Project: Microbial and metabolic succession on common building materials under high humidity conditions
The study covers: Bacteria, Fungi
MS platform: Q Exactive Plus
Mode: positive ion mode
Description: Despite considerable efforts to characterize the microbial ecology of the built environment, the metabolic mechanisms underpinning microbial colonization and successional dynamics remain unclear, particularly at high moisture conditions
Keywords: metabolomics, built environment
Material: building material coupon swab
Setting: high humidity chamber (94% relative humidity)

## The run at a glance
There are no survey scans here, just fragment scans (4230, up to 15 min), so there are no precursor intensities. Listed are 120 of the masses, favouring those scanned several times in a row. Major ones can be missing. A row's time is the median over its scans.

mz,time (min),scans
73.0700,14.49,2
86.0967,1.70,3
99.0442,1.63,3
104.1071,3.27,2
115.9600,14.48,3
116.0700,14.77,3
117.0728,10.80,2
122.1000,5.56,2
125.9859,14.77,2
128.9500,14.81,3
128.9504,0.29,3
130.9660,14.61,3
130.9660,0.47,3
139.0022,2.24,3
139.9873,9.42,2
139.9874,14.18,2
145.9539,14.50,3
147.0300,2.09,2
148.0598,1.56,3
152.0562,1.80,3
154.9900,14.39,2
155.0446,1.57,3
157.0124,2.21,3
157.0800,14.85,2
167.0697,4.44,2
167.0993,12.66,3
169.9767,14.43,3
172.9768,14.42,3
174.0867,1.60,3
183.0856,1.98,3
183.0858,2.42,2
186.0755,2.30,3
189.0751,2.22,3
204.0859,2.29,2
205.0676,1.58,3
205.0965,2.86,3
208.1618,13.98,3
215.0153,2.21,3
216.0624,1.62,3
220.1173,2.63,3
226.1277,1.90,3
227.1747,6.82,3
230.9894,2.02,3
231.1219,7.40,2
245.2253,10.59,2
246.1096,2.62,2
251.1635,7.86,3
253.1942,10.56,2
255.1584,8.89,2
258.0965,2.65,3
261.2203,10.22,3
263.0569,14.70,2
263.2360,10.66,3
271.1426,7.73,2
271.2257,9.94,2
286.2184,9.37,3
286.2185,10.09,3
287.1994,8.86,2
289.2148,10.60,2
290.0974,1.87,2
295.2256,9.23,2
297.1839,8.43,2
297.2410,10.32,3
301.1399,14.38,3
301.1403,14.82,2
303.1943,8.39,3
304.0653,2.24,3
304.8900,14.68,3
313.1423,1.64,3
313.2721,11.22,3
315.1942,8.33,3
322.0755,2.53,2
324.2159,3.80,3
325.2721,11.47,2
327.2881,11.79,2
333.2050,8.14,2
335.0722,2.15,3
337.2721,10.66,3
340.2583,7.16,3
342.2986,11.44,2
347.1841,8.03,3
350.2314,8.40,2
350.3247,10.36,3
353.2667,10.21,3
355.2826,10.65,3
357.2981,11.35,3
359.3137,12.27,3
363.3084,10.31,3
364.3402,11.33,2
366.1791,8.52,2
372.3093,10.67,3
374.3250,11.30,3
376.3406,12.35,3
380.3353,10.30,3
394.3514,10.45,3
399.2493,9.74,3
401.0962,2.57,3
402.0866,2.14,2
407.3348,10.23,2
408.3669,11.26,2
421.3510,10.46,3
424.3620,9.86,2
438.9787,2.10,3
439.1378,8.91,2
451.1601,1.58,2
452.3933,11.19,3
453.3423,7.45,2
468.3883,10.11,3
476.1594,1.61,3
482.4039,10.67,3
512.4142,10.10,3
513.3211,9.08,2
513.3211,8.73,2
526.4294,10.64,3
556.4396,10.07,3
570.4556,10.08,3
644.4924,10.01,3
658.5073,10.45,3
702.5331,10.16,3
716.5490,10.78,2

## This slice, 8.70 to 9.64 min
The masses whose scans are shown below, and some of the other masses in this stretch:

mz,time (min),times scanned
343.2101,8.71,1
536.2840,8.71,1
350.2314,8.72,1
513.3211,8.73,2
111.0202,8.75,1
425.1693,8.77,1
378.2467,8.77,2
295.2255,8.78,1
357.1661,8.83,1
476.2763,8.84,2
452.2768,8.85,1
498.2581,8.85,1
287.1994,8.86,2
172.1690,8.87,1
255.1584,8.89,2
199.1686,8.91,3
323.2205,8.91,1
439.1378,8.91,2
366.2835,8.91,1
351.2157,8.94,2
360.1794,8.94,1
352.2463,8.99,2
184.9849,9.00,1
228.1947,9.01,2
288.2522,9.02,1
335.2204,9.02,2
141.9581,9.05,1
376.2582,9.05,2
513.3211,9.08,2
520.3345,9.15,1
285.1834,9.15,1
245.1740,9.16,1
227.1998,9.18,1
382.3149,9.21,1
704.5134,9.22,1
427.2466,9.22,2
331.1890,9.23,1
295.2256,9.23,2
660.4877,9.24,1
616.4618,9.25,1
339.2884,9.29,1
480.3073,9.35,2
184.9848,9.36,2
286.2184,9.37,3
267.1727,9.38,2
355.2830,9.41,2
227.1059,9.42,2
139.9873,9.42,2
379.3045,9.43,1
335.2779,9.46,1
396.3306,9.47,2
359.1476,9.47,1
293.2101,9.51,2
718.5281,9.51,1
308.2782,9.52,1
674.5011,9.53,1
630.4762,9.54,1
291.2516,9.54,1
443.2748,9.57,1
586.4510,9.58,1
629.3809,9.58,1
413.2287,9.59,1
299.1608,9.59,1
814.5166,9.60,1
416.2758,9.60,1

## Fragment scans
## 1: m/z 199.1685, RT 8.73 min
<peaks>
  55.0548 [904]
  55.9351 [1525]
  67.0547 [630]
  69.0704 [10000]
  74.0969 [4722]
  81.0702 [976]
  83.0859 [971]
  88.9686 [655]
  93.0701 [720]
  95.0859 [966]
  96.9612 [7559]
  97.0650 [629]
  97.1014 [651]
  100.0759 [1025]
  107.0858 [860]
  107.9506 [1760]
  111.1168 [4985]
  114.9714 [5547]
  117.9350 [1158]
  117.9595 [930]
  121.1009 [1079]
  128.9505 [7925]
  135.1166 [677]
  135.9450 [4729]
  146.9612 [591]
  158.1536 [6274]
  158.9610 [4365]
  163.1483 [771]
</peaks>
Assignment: C12H23O2+; most likely C12H22O2 as [M+H]+. No structure assigned. Some main peaks are unassigned, so the spectrum may be mixed.

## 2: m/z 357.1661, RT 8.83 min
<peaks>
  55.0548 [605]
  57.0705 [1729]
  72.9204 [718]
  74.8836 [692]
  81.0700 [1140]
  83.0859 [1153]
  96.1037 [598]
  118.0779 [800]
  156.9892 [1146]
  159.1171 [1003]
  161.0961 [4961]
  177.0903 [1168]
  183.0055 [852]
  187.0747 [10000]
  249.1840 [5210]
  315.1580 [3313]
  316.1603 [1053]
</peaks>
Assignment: Ion formula probably C19H26NaO5+.
Assigned peaks: m/z 315.1580 C19H23O4+ | m/z 249.1840 C16H25O2+ | m/z 187.0747 C12H11O2+ | m/z 177.0903 C11H13O2+ | m/z 161.0961 C11H13O+ | m/z 159.1171 C12H15+ | m/z 83.0859 C6H11+ | m/z 81.0700 C6H9+ | m/z 57.0705 C4H9+ | m/z 55.0548 C4H7+

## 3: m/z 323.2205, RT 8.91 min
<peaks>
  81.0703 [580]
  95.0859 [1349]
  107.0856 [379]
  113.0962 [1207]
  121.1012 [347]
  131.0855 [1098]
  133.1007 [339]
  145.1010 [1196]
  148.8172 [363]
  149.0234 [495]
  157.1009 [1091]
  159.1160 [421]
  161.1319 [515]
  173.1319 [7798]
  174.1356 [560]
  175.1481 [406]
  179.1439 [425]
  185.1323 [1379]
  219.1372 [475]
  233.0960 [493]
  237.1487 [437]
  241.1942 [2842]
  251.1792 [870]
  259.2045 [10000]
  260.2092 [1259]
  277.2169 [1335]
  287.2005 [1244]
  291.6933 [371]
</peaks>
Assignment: C19H31O4+; most likely C19H30O4 as [M+H]+. No structure assigned.
Assigned peaks: m/z 287.2005 C19H27O2+ | m/z 277.2169 C18H29O2+ | m/z 259.2045 C18H27O+ | m/z 251.1792 C19H23+ | m/z 241.1942 C18H25+ | m/z 237.1487 C14H21O3+ | m/z 219.1372 C14H19O2+ | m/z 175.1481 C13H19+ | m/z 173.1319 C13H17+ | m/z 161.1319 C12H17+ | m/z 159.1160 C12H15+ | m/z 157.1009 C12H13+ | m/z 149.0234 C8H5O3+ | m/z 145.1010 C11H13+ | m/z 131.0855 C10H11+ | m/z 113.0962 C7H13O+ | m/z 95.0859 C7H11+ | m/z 81.0703 C6H9+

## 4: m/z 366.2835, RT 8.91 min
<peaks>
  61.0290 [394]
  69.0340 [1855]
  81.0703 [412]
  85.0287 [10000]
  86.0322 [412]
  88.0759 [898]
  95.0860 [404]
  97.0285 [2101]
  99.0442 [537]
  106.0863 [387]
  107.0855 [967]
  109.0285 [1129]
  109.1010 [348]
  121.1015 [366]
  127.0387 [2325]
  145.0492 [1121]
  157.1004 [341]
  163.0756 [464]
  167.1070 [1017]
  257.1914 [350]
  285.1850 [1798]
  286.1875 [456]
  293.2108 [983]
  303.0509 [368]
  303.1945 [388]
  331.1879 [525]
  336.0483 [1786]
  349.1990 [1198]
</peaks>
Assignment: C18H40NO6+; most likely C18H36O6 as [M+NH4]+. No structure assigned.
Assigned peaks: m/z 167.1070 C10H15O2+ | m/z 163.0756 C10H11O2+ | m/z 145.0492 C6H9O4+ | m/z 127.0387 C6H7O3+ | m/z 109.0285 C6H5O2+ | m/z 107.0855 C8H11+ | m/z 99.0442 C5H7O2+ | m/z 97.0285 C5H5O2+ | m/z 95.0860 C7H11+ | m/z 85.0287 C4H5O2+ | m/z 81.0703 C6H9+ | m/z 69.0340 C4H5O+
Ranked candidates for C18H36O6 [M+NH4]+: Lauryl glucoside, CCCCCCCCCCCCOC1OC(CO)C(O)C(O)C1O 0.25 | something else 0.75

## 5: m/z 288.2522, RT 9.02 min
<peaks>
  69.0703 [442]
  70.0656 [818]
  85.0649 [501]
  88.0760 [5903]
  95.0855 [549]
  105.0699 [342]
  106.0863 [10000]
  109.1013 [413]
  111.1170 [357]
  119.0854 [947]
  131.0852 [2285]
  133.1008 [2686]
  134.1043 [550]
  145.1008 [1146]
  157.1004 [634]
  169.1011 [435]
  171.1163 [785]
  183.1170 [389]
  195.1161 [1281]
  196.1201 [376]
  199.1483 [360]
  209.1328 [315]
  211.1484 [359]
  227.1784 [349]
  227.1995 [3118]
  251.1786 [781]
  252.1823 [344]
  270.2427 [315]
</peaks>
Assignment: Tentative: Lauryl diethanolamide (C16H33NO3, [M+H]+), CCCCCCCCCCCC(=O)N(CCO)CCO, or a close isomer. Chain isomers are possible. Belongs to Fatty Acyls.
Assigned peaks: m/z 270.2427 C16H32NO2+ | m/z 227.1995 C14H27O2+ | m/z 109.1013 C8H13+ | m/z 106.0863 C4H12NO2+ | m/z 95.0855 C7H11+ | m/z 88.0760 C4H10NO+ | m/z 70.0656 C4H8N+

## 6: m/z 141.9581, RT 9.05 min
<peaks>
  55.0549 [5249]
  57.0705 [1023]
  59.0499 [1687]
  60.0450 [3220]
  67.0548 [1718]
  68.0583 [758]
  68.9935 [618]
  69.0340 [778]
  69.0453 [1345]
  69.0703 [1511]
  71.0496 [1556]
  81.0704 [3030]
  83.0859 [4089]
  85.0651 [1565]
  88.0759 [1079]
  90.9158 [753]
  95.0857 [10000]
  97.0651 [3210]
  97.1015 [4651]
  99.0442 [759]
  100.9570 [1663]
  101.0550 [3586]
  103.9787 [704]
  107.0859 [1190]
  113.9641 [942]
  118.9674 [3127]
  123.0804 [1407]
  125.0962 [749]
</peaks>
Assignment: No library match. No confident formula.

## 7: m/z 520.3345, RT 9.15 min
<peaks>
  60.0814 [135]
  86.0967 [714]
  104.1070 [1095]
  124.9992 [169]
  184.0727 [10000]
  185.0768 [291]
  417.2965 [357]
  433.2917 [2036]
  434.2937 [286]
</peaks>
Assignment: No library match. No confident formula. By mass alone: 104.1070 C5H14NO+, 86.0967 C5H12N+.

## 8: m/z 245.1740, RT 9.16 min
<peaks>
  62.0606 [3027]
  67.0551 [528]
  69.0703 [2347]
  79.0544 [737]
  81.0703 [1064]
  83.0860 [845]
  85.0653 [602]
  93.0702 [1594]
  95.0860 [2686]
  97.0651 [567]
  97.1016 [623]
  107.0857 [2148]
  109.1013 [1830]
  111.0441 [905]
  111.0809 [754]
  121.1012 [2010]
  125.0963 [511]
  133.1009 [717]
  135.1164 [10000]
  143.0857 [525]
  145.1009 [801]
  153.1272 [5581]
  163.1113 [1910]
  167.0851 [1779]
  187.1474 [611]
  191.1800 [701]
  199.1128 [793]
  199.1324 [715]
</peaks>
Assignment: C13H25O4+; most likely C13H24O4 as [M+H]+. No structure assigned.
Assigned peaks: m/z 199.1324 C11H19O3+ | m/z 163.1113 C11H15O+ | m/z 153.1272 C10H17O+ | m/z 145.1009 C11H13+ | m/z 143.0857 C11H11+ | m/z 135.1164 C10H15+ | m/z 133.1009 C10H13+ | m/z 125.0963 C8H13O+ | m/z 121.1012 C9H13+ | m/z 111.0809 C7H11O+ | m/z 111.0441 C6H7O2+ | m/z 109.1013 C8H13+ | m/z 107.0857 C8H11+ | m/z 97.1016 C7H13+ | m/z 97.0651 C6H9O+ | m/z 95.0860 C7H11+ | m/z 93.0702 C7H9+ | m/z 85.0653 C5H9O+ | m/z 83.0860 C6H11+ | m/z 81.0703 C6H9+ | m/z 79.0544 C6H7+ | m/z 69.0703 C5H9+ | m/z 67.0551 C5H7+

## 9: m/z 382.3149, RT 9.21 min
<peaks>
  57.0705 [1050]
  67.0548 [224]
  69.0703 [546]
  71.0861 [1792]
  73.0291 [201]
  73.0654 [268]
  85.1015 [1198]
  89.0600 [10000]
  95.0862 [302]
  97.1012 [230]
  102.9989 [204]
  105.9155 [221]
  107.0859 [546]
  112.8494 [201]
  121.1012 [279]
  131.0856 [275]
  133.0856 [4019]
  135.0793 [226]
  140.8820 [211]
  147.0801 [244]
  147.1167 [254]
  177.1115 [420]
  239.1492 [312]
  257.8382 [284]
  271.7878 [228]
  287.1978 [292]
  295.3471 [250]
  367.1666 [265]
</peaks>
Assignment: [M+NH4]+ of C19H40O6; a weak lead is 3,6,9,12,15-Pentaoxatetracosan-1-ol, CCCCCCCCCOCCOCCOCCOCCOCCO or something close to it. Class: Organooxygen compounds.
Assigned peaks: m/z 177.1115 C8H17O4+ | m/z 133.0856 C6H13O3+ | m/z 107.0859 C8H11+ | m/z 89.0600 C4H9O2+ | m/z 85.1015 C6H13+ | m/z 71.0861 C5H11+ | m/z 69.0703 C5H9+ | m/z 57.0705 C4H9+
Ranked candidates for C19H40O6 [M+NH4]+: 3,6,9,12,15-Pentaoxatetracosan-1-ol, CCCCCCCCCOCCOCCOCCOCCOCCO 0.37 | CCC(C)CCCCCOCCOCCOCCOCCOCCO 0.07 | CCCCCCC(C)COCCOCCOCCOCCOCCO 0.07 | CCCC(C)CCCCOCCOCCOCCOCCOCCO 0.05 | CCCCCC(C)CCOCCOCCOCCOCCOCCO 0.05 | something else 0.39

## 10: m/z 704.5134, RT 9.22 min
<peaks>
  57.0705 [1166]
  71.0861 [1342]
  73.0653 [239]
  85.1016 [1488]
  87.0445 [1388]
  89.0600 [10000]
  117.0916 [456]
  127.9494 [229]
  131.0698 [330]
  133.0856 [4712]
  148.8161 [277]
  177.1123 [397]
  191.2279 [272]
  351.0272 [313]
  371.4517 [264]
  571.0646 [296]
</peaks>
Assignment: [M+NH4]+ of C34H70O13; a weak lead is CCCCCCCCCCOCCOCCOCCOCCOCCOCCOCCOCCOCCOCCOCCOCCO or something close to it. Class: Organooxygen compounds.
Assigned peaks: m/z 133.0856 C6H13O3+ | m/z 117.0916 C6H13O2+ | m/z 89.0600 C4H9O2+ | m/z 87.0445 C4H7O2+ | m/z 85.1016 C6H13+ | m/z 71.0861 C5H11+ | m/z 57.0705 C4H9+

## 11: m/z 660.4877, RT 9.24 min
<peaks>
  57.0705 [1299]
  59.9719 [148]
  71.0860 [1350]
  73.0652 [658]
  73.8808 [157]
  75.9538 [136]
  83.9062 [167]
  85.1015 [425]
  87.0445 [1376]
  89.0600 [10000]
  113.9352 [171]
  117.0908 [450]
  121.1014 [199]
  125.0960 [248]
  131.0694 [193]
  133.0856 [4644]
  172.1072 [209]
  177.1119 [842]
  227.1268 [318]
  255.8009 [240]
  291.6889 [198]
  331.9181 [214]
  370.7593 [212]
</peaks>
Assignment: [M+NH4]+ of C32H66O12; a weak lead is CCCCCCCCCCOCCOCCOCCOCCOCCOCCOCCOCCOCCOCCOCCO or something close to it. Class: Organooxygen compounds.
Assigned peaks: m/z 177.1119 C8H17O4+ | m/z 133.0856 C6H13O3+ | m/z 117.0908 C6H13O2+ | m/z 89.0600 C4H9O2+ | m/z 87.0445 C4H7O2+ | m/z 85.1015 C6H13+ | m/z 73.0652 C4H9O+ | m/z 71.0860 C5H11+ | m/z 57.0705 C4H9+

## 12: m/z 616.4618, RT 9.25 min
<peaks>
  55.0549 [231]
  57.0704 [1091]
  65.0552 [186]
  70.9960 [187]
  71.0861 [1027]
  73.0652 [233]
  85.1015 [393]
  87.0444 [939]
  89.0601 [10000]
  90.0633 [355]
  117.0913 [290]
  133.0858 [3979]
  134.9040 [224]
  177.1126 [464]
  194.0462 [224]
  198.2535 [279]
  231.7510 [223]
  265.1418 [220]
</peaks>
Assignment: C30H66NO11+; most likely C30H62O11 as [M+NH4]+. No structure assigned. Class: Organooxygen compounds.
Assigned peaks: m/z 177.1126 C8H17O4+ | m/z 133.0858 C6H13O3+ | m/z 89.0601 C4H9O2+ | m/z 87.0444 C4H7O2+ | m/z 71.0861 C5H11+ | m/z 57.0704 C4H9+
Ranked candidates for C30H62O11 [M+NH4]+: CCCCCCCCCCOCCOCCOCCOCCOCCOCCOCCOCCOCCOCCO 0.46 | something else 0.54

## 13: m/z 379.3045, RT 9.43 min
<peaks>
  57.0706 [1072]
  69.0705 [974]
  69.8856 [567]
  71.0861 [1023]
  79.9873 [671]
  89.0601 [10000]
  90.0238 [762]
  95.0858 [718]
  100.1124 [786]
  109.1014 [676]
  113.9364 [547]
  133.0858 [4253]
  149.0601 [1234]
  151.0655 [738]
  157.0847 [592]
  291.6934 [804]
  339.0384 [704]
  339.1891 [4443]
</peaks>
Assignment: Ion formula probably C20H43O6+.
Assigned peaks: m/z 133.0858 C6H13O3+ | m/z 109.1014 C8H13+ | m/z 95.0858 C7H11+ | m/z 89.0601 C4H9O2+ | m/z 71.0861 C5H11+ | m/z 69.0705 C5H9+ | m/z 57.0706 C4H9+
Ranked candidates for C20H42O6 [M+H]+: 2-[2-[2-[2-(2-decoxyethoxy)ethoxy]ethoxy]ethoxy]ethanol, CCCCCCCCCCOCCOCCOCCOCCOCCO 0.39 | CC(C)CCCCCCCOCCOCCOCCOCCOCCO 0.12 | something else 0.49

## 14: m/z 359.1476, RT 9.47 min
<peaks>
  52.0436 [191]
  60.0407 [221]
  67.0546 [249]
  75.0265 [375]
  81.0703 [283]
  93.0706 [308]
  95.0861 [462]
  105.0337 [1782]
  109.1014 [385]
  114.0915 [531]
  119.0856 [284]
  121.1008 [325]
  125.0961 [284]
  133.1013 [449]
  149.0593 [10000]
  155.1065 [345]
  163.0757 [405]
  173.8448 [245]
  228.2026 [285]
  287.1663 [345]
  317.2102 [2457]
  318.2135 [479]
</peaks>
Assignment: Tentatively Triethylene glycol dibenzoate, O=C(OCCOCCOCCOC(=O)c1ccccc1)c1ccccc1 (C20H22O6, [M+H]+). Class: Benzene and substituted derivatives.
Assigned peaks: m/z 163.0757 C10H11O2+ | m/z 149.0593 C9H9O2+ | m/z 133.1013 C10H13+ | m/z 105.0337 C7H5O+ | m/z 95.0861 C7H11+
Ranked candidates for C20H22O6 [M+H]+: Triethylene glycol dibenzoate, O=C(OCCOCCOCCOC(=O)c1ccccc1)c1ccccc1 0.58 | something else 0.42

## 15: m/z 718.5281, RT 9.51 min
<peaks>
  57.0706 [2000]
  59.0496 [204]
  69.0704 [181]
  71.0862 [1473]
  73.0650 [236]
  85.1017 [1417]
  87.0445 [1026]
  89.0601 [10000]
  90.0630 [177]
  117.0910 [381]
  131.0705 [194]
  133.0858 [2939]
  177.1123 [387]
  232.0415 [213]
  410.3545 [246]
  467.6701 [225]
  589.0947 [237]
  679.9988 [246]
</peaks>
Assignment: C35H76NO13+; most likely C35H72O13 as [M+NH4]+. No structure assigned. Class: Organooxygen compounds.
Assigned peaks: m/z 133.0858 C6H13O3+ | m/z 89.0601 C4H9O2+ | m/z 87.0445 C4H7O2+ | m/z 85.1017 C6H13+ | m/z 71.0862 C5H11+ | m/z 57.0706 C4H9+
Ranked candidates for C35H72O13 [M+NH4]+: CCCCCCCCCCCOCCOCCOCCOCCOCCOCCOCCOCCOCCOCCOCCOCCO 0.48 | something else 0.52

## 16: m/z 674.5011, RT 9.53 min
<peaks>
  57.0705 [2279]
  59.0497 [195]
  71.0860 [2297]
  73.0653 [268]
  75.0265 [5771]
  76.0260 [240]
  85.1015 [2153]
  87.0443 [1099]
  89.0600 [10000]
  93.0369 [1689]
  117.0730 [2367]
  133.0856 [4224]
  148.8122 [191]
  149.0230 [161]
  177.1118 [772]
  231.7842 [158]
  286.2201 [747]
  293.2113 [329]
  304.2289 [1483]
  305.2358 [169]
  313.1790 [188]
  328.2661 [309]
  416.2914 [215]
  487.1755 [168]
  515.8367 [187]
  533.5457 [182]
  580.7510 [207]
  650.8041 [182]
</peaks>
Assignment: [M+NH4]+ of C33H68O12; a weak lead is CCCCCCCCCCCOCCOCCOCCOCCOCCOCCOCCOCCOCCOCCOCCO or something close to it. Class: Organooxygen compounds.
Assigned peaks: m/z 177.1118 C8H17O4+ | m/z 133.0856 C6H13O3+ | m/z 89.0600 C4H9O2+ | m/z 87.0443 C4H7O2+ | m/z 85.1015 C6H13+ | m/z 71.0860 C5H11+ | m/z 57.0705 C4H9+

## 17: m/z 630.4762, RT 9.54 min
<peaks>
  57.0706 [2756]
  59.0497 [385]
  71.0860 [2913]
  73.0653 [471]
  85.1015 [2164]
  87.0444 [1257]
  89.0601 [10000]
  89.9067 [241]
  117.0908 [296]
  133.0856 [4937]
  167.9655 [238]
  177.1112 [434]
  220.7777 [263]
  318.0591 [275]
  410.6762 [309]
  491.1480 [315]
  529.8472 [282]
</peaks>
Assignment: [M+NH4]+ of C31H64O11; a weak lead is CCCCCCCCCCCOCCOCCOCCOCCOCCOCCOCCOCCOCCOCCO or something close to it. Class: Organooxygen compounds.
Assigned peaks: m/z 177.1112 C8H17O4+ | m/z 133.0856 C6H13O3+ | m/z 89.0601 C4H9O2+ | m/z 87.0444 C4H7O2+ | m/z 85.1015 C6H13+ | m/z 73.0653 C4H9O+ | m/z 71.0860 C5H11+ | m/z 57.0706 C4H9+

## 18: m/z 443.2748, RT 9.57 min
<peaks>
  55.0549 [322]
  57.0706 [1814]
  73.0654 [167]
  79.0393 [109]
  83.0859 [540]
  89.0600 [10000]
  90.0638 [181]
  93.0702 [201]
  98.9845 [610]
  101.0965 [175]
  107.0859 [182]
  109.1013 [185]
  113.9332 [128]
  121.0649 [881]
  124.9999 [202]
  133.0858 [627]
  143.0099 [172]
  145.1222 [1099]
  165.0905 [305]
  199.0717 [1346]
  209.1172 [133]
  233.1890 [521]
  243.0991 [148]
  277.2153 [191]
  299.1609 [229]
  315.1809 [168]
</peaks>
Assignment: C20H44O8P+; most likely C20H43O8P as [M+H]+. No structure assigned. Class: Organic phosphoric acids and derivatives.
Assigned peaks: m/z 233.1890 C16H25O+ | m/z 145.1222 C8H17O2+ | m/z 133.0858 C6H13O3+ | m/z 121.0649 C8H9O+ | m/z 98.9845 H4O4P+ | m/z 89.0600 C4H9O2+ | m/z 83.0859 C6H11+ | m/z 57.0706 C4H9+
Ranked candidates for C20H43O8P [M+H]+: CCCCOCCOCCOP(=O)(OCCOCCCC)OCCOCCCC (in silico) 0.09 | CCCCOCCOCCOP(=O)(OCCCC)OCCOCCOCCCC (in silico) 0.08 | something else 0.83

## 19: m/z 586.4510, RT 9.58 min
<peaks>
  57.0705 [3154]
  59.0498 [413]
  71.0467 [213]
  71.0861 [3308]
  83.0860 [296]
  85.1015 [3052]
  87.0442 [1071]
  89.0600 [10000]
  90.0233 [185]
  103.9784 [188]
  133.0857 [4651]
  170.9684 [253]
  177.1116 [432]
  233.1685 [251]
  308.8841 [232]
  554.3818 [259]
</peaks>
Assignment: [M+NH4]+ of C29H60O10; a weak lead is CCCCCCCCCCCOCCOCCOCCOCCOCCOCCOCCOCCOCCO or something close to it. Class: Organooxygen compounds.
Assigned peaks: m/z 177.1116 C8H17O4+ | m/z 133.0857 C6H13O3+ | m/z 89.0600 C4H9O2+ | m/z 87.0442 C4H7O2+ | m/z 85.1015 C6H13+ | m/z 71.0861 C5H11+ | m/z 59.0498 C3H7O+ | m/z 57.0705 C4H9+

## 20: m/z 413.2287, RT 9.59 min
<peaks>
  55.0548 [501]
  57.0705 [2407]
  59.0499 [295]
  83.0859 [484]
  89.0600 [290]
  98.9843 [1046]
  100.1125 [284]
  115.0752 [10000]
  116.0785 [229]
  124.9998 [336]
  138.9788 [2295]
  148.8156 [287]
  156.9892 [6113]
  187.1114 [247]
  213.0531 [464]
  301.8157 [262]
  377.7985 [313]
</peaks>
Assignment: C18H38O8P+; most likely C18H37O8P as [M+H]+. No structure assigned.
Assigned peaks: m/z 156.9892 C2H6O6P+ | m/z 138.9788 C2H4O5P+ | m/z 115.0752 C6H11O2+ | m/z 98.9843 H4O4P+ | m/z 83.0859 C6H11+ | m/z 57.0705 C4H9+ | m/z 55.0548 C4H7+
Ranked candidates for C18H37O8P [M+H]+: bis(2-butoxyethyl) 2-(4-oxobutoxy)ethyl phosphate, CCCCOCCOP(=O)(OCCOCCCC)OCCOCCCC=O 0.39 | CCCCOP(=O)(OCCCC)OCCOCCOCC(C)(C)C(=O)OC 0.10 | something else 0.51

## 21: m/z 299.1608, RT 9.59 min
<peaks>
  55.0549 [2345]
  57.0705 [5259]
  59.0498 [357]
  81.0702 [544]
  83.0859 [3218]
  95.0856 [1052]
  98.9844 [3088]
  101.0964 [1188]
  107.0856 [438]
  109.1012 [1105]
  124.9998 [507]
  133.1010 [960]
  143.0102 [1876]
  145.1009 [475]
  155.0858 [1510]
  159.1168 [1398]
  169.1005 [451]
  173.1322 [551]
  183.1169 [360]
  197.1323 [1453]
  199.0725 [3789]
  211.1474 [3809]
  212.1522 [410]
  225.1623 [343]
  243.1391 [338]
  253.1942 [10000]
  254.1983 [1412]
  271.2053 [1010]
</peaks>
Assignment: Tentatively Bis(2-butoxyethyl) hydrogen phosphate, CCCCOCCOP(=O)(O)OCCOCCCC (C12H27O6P, [M+H]+). Class: Organic phosphoric acids and derivatives.
Assigned peaks: m/z 199.0725 C6H16O5P+ | m/z 159.1168 C12H15+ | m/z 155.0858 C12H11+ | m/z 145.1009 C11H13+ | m/z 143.0102 C2H8O5P+ | m/z 133.1010 C10H13+ | m/z 124.9998 C2H6O4P+ | m/z 109.1012 C8H13+ | m/z 107.0856 C8H11+ | m/z 101.0964 C6H13O+ | m/z 98.9844 H4O4P+ | m/z 95.0856 C7H11+ | m/z 83.0859 C6H11+ | m/z 81.0702 C6H9+ | m/z 57.0705 C4H9+ | m/z 55.0549 C4H7+
Ranked candidates for C12H27O6P [M+H]+: Bis(2-butoxyethyl) hydrogen phosphate, CCCCOCCOP(=O)(O)OCCOCCCC 0.65 | something else 0.35

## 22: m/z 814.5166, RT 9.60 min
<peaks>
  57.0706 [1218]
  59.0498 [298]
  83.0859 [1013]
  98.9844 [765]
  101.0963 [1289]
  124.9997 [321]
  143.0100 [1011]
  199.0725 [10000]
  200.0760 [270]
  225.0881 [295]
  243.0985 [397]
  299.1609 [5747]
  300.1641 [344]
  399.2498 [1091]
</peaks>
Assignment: Tentatively Tri(butoxyethyl)phosphate, CCCCOCCOP(=O)(OCCOCCCC)OCCOCCCC (C18H39O7P, [2M+NH4]+). This ion alone may not settle the call.
Assigned peaks: m/z 399.2498 C18H40O7P+ | m/z 299.1609 C12H28O6P+ | m/z 199.0725 C6H16O5P+ | m/z 143.0100 C2H8O5P+ | m/z 101.0963 C6H13O+ | m/z 98.9844 H4O4P+ | m/z 83.0859 C6H11+ | m/z 57.0706 C4H9+

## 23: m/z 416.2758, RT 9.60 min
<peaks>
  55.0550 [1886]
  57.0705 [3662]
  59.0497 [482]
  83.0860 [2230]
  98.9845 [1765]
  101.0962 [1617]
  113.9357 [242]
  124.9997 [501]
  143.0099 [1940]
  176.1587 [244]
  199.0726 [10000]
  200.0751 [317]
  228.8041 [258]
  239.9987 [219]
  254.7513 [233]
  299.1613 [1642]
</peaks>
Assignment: Elutes with scan 22, and together they fit one molecule, C18H39O7P, as [2M+NH4]+ there and [M+NH4]+ here. [M+NH4]+ of C18H39O7P, probably Tri(butoxyethyl)phosphate, CCCCOCCOP(=O)(OCCOCCCC)OCCOCCCC. Class: Organic phosphoric acids and derivatives.
Assigned peaks: m/z 299.1613 C12H28O6P+ (piece *OP(=O)(OCCOCCCC)OCCOCCCC) | m/z 199.0726 C6H16O5P+ | m/z 143.0099 C2H8O5P+ | m/z 124.9997 C2H6O4P+ | m/z 101.0962 C6H13O+ (piece *CCOCCCC) | m/z 98.9845 H4O4P+ | m/z 83.0860 C6H11+ | m/z 59.0497 C3H7O+ | m/z 57.0705 C4H9+ (piece *CCCC) | m/z 55.0550 C4H7+
Ranked candidates for C18H39O7P [M+NH4]+: Tri(butoxyethyl)phosphate, CCCCOCCOP(=O)(OCCOCCCC)OCCOCCCC 0.89 | tris[2-(2-methylpropoxy)ethyl] phosphate, CC(C)COCCOP(=O)(OCCOCC(C)C)OCCOCC(C)C 0.03 | something else 0.08

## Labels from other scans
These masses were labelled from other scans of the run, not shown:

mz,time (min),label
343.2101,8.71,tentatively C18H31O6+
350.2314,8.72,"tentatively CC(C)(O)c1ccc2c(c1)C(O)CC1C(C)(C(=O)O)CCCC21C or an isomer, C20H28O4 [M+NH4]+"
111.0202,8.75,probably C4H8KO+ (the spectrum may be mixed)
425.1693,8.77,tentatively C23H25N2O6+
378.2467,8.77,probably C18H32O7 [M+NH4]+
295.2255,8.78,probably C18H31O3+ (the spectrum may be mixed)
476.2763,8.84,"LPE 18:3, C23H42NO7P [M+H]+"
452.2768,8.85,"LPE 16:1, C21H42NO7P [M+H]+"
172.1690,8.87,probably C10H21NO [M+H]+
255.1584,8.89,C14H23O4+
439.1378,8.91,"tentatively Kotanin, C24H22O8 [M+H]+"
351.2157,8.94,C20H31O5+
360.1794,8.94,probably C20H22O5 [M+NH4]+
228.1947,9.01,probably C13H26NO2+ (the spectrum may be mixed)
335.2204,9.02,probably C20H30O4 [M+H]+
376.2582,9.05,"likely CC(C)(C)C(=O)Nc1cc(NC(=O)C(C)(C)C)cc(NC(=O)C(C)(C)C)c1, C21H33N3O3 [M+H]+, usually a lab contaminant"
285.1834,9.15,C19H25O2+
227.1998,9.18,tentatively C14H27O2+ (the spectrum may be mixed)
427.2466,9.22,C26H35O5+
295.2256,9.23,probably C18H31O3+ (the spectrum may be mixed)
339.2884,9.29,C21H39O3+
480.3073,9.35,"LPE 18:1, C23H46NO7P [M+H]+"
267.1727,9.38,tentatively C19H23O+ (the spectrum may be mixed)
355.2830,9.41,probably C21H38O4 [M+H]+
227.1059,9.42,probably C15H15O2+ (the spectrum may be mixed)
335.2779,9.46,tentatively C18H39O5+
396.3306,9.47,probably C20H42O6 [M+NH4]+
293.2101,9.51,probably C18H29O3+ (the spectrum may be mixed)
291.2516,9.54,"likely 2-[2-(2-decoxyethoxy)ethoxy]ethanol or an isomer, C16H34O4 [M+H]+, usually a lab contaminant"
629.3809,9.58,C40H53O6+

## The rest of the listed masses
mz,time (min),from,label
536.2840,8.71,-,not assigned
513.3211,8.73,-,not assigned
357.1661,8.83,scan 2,tentatively C19H26NaO5+
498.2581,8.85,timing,probably [M+Na]+ of the molecule that gives 476.2763 (LPE 18:3)
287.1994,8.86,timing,probably [M+H-2H2O]+ of the molecule that gives 323.2205 (C19H30O4)
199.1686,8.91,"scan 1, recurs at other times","probably C12H22O2 [M+H]+ (the spectrum may be mixed) (perhaps background, or a peak's tail)"
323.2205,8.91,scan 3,probably C19H30O4 [M+H]+
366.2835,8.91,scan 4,probably C18H36O6 [M+NH4]+
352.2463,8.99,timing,probably [M+NH4]+ of the molecule that gives 335.2204 (C20H30O4)
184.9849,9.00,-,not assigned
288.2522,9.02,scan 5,"tentatively Lauryl diethanolamide or an isomer, C16H33NO3 [M+H]+, usually a lab contaminant"
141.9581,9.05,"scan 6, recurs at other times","not assigned (perhaps background, or a peak's tail)"
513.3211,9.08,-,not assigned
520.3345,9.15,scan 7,not assigned
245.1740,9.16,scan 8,probably C13H24O4 [M+H]+
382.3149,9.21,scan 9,"tentatively 3,6,9,12,15-Pentaoxatetracosan-1-ol or an isomer, C19H40O6 [M+NH4]+, usually a lab contaminant"
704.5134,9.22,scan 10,"tentatively CCCCCCCCCCOCCOCCOCCOCCOCCOCCOCCOCCOCCOCCOCCOCCO or an isomer, C34H70O13 [M+NH4]+, usually a lab contaminant"
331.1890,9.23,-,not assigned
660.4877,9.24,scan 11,"tentatively CCCCCCCCCCOCCOCCOCCOCCOCCOCCOCCOCCOCCOCCOCCO or an isomer, C32H66O12 [M+NH4]+, usually a lab contaminant"
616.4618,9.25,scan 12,"probably C30H62O11 [M+NH4]+, in a PEG-type series, so probably a contaminant"
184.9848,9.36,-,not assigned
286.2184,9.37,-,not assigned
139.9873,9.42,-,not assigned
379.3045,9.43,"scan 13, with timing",probably [M+H]+ of the molecule that gives 396.3306 (C20H42O6)
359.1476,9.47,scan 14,"tentatively Triethylene glycol dibenzoate, C20H22O6 [M+H]+, usually a lab contaminant"
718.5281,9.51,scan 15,"probably C35H72O13 [M+NH4]+, in a PEG-type series, so probably a contaminant"
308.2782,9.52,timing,"probably [M+NH4]+ of the molecule that gives 291.2516 (likely 2-[2-(2-decoxyethoxy)ethoxy]ethanol or an isomer), usually a lab contaminant"
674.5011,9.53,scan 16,"tentatively CCCCCCCCCCCOCCOCCOCCOCCOCCOCCOCCOCCOCCOCCOCCO or an isomer, C33H68O12 [M+NH4]+, usually a lab contaminant"
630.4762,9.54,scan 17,"tentatively CCCCCCCCCCCOCCOCCOCCOCCOCCOCCOCCOCCOCCOCCO or an isomer, C31H64O11 [M+NH4]+, usually a lab contaminant"
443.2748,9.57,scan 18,probably C20H43O8P [M+H]+
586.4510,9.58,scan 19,"tentatively CCCCCCCCCCCOCCOCCOCCOCCOCCOCCOCCOCCOCCO or an isomer, C29H60O10 [M+NH4]+, usually a lab contaminant"
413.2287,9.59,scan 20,probably C18H37O8P [M+H]+
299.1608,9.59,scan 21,"tentatively Bis(2-butoxyethyl) hydrogen phosphate, C12H27O6P [M+H]+, usually a lab contaminant"
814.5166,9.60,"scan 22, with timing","probably [2M+NH4]+ of the molecule that gives 416.2758 (likely Tri(butoxyethyl)phosphate), usually a lab contaminant"
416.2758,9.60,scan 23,"likely Tri(butoxyethyl)phosphate, C18H39O7P [M+NH4]+, usually a lab contaminant"

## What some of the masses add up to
- At 8.84 min, 2 masses probably come from one molecule, LPE 18:3 (C23H42NO7P): 476.2763 [M+H]+ and 498.2581 [M+Na]+.
- At 8.91 min, 2 masses probably come from one molecule, C19H30O4: 323.2205 [M+H]+ and 287.1994 [M+H-2H2O]+.
- At 9.02 min, 2 masses probably come from one molecule, C20H30O4: 335.2204 [M+H]+ and 352.2463 [M+NH4]+.
- At 9.47 min, 2 masses probably come from one molecule, C20H42O6: 396.3306 [M+NH4]+ and 379.3045 [M+H]+.
- At 9.54 min, 2 masses probably come from one molecule, likely 2-[2-(2-decoxyethoxy)ethoxy]ethanol or an isomer (C16H34O4), usually a lab contaminant: 291.2516 [M+H]+ and 308.2782 [M+NH4]+.
- At 9.60 min, 2 masses probably come from one molecule, likely Tri(butoxyethyl)phosphate (C18H39O7P), usually a lab contaminant: 416.2758 [M+NH4]+ and 814.5166 [2M+NH4]+.